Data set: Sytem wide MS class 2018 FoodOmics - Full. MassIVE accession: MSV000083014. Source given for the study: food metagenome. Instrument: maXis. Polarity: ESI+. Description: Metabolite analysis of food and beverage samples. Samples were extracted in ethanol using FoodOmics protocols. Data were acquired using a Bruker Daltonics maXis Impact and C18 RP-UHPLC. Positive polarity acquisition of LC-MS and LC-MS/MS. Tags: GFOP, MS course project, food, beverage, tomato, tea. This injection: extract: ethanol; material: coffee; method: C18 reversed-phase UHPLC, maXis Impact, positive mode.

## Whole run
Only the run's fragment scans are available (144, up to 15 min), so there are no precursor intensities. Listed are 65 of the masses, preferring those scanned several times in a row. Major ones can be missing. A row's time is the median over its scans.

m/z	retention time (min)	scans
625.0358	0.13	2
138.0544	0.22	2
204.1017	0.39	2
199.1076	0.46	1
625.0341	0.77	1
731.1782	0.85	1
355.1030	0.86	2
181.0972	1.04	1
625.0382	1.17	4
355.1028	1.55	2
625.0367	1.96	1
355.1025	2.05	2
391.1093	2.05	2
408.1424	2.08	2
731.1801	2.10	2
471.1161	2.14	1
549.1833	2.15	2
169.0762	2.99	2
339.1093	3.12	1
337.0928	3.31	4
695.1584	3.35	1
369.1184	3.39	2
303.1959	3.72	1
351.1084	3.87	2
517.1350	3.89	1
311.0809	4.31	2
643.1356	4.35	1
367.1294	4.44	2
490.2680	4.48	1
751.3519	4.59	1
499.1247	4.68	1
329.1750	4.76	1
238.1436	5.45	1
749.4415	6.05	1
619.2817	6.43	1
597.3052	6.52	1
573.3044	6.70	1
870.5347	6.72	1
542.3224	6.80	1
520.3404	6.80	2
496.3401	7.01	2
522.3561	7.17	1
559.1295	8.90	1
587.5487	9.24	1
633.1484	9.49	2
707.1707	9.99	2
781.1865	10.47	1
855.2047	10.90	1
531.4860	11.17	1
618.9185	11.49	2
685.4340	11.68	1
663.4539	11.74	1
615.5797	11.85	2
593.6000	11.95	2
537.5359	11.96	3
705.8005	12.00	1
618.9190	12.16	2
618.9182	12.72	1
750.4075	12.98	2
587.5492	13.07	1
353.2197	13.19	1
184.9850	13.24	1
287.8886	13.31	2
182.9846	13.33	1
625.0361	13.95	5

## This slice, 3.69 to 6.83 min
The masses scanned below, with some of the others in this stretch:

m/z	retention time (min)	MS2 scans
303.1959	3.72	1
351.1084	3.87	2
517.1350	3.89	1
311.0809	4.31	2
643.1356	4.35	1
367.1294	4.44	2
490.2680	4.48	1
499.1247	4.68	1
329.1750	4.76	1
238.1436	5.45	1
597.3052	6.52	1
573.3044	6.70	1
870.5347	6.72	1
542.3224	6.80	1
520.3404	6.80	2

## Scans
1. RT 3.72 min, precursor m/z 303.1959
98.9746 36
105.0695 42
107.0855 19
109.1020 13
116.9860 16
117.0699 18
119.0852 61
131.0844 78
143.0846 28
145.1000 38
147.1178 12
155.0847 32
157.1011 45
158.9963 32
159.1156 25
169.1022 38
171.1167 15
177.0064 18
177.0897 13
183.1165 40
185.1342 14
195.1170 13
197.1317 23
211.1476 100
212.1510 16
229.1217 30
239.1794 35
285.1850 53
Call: Ion formula C19H27O3+; adduct and structure open. (p = 1.00).
Peaks:
- 285.1850 = C19H25O2+ (loss of H2O)
- 239.1794 = C18H23+ (loss of CH2O2 + H2O)
- 229.1217 = C15H17O2+ (loss of C4H10O)
- 211.1476 = C16H19+ (loss of C3H8O3)
- 197.1317 = C15H17+
- 183.1165 = C14H15+
- 177.0897 = C11H13O2+
- 171.1167 = C13H15+
- 159.1156 = C12H15+
- 157.1011 = C12H13+
- 155.0847 = C12H11+
- 145.1000 = C11H13+
- 143.0846 = C11H11+
- 131.0844 = C10H11+
- 119.0852 = C9H11+
- 117.0699 = C9H9+
- 107.0855 = C8H11+
- 105.0695 = C8H9+

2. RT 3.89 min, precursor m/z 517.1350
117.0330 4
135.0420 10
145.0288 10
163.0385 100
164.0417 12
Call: [M+H]+ of C25H24O12: Isochlorogenic acid A, O=C(C=Cc1ccc(O)c(O)c1)OC1CC(O)(C(=O)O)CC(OC(=O)C=Cc2ccc(O)c(O)c2)C1O, or an isomer much like it. (p = 0.94). Class: Organooxygen compounds.
Peaks:
- 163.0385 = C9H7O3+
- 145.0288 = C9H5O2+
Ranked candidates for C25H24O12 [M+H]+:
- Isochlorogenic acid A, O=C(C=Cc1ccc(O)c(O)c1)OC1CC(O)(C(=O)O)CC(OC(=O)C=Cc2ccc(O)c(O)c2)C1O 0.42
- 3,4-di-O-caffeoylquinic acid, O=C(C=Cc1ccc(O)c(O)c1)OC1CC(O)(C(=O)O)CC(O)C1OC(=O)C=Cc1ccc(O)c(O)c1 0.17
- Cynarin, O=C(C=Cc1ccc(O)c(O)c1)OC1CC(OC(=O)C=Cc2ccc(O)c(O)c2)(C(=O)O)CC(O)C1O 0.13
- 1,4-Dicaffeoylquinic acid, O=C(C=Cc1ccc(O)c(O)c1)OC1C(O)CC(OC(=O)C=Cc2ccc(O)c(O)c2)(C(=O)O)CC1O 0.06
- none of these 0.22

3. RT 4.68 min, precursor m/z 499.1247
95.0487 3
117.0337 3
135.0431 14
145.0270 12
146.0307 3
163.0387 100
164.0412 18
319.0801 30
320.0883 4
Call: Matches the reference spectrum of Isochlorogenic acid A. Formula C25H24O12, ion [M+H-H2O]+, structure O=C(C=Cc1ccc(O)c(O)c1)OC1CC(O)(C(=O)O)CC(OC(=O)C=Cc2ccc(O)c(O)c2)C1O. Belongs to Organic oxygen compounds > Organooxygen compounds.
Peaks:
- 319.0801 = C16H15O7+
- 163.0387 = C9H7O3+ caffeoyl acylium
- 145.0270 = C9H5O2+
- 135.0431 = C8H7O2+ (piece *C=Cc1ccc(O)c(O)c1)
- 117.0337 = C8H5O+
- 95.0487 = C6H7O+

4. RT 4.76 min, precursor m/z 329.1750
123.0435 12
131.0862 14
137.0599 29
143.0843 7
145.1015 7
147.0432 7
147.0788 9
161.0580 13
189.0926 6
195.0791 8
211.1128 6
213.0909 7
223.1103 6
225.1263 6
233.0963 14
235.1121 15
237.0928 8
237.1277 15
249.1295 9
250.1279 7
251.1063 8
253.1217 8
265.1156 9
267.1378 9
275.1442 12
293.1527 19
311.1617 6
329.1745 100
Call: Ion formula C20H25O4+; adduct and structure open. (p = 1.00).
Peaks:
- 329.1745 = C20H25O4+ precursor
- 311.1617 = C20H23O3+ (loss of H2O)
- 293.1527 = C20H21O2+ (loss of 2 H2O)
- 267.1378 = C18H19O2+ (loss of C2H6O2)
- 253.1217 = C17H17O2+ (loss of C3H8O2)
- 251.1063 = C17H15O2+
- 237.1277 = C17H17O+ (loss of C3H8O3)
- 235.1121 = C17H15O+
- 233.0963 = C17H13O+
- 225.1263 = C16H17O+
- 223.1103 = C16H15O+
- 213.0909 = C14H13O2+
- 195.0791 = C14H11O+
- 147.0432 = C9H7O2+
- 145.1015 = C11H13+
- 143.0843 = C11H11+
- 137.0599 = C8H9O2+
- 123.0435 = C7H7O2+

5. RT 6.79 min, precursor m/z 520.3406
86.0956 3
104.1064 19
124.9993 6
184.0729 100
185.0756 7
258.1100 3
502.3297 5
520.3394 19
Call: LPC 18:2, C26H50NO7P, [M+H]+; lysophosphatidylcholine by its class-specific fragments.
Peaks:
- 520.3394 = C26H51NO7P+ precursor
- 502.3297 = C26H49NO6P+ (loss of H2O)
- 184.0729 = C5H15NO4P+
- 124.9993 = C2H6O4P+
- 104.1064 = C5H14NO+

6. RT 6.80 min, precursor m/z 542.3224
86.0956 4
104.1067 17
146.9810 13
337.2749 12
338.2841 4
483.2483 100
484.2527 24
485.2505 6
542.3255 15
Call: Elutes with scan 5, and together they fit one molecule, C26H50NO7P, as [M+H]+ there and [M+Na]+ here. So this ion is probably C26H50NNaO7P+.
Peaks:
- 542.3255 = C26H50NNaO7P+ precursor
- 483.2483 = C23H41NaO7P+ (loss of C3H9N)
- 338.2841 = C24H36N+
- 146.9810 = C2H5NaO4P+
- 104.1067 = C5H14NO+

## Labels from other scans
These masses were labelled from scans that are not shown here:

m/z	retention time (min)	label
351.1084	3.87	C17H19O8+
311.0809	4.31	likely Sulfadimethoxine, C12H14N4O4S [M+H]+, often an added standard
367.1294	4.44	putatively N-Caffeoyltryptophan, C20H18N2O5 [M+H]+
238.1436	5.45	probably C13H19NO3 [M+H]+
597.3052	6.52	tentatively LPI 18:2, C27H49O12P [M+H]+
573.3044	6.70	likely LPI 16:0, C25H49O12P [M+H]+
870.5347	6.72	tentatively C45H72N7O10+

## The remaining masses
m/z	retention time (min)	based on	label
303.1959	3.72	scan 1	C19H27O3+
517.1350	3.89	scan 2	Isochlorogenic acid A or an isomer, C25H24O12 [M+H]+
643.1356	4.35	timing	probably [2M+Na]+ of the molecule that gives 311.0809 (likely Sulfadimethoxine), often an added standard
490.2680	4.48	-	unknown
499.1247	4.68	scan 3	putatively Isochlorogenic acid A, C25H24O12 [M+H-H2O]+
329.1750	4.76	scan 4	C20H25O4+
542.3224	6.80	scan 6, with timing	probably [M+Na]+ of the molecule that gives 520.3404 (LPC 18:2)
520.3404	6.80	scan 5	LPC 18:2, C26H50NO7P [M+H]+

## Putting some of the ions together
- At 4.31 min, 2 masses probably come from one molecule, likely Sulfadimethoxine (C12H14N4O4S), often an added standard: 311.0809 [M+H]+ and 643.1356 [2M+Na]+.
- At 6.80 min, 2 masses probably come from one molecule, LPC 18:2 (C26H50NO7P): 520.3404 [M+H]+ and 542.3224 [M+Na]+.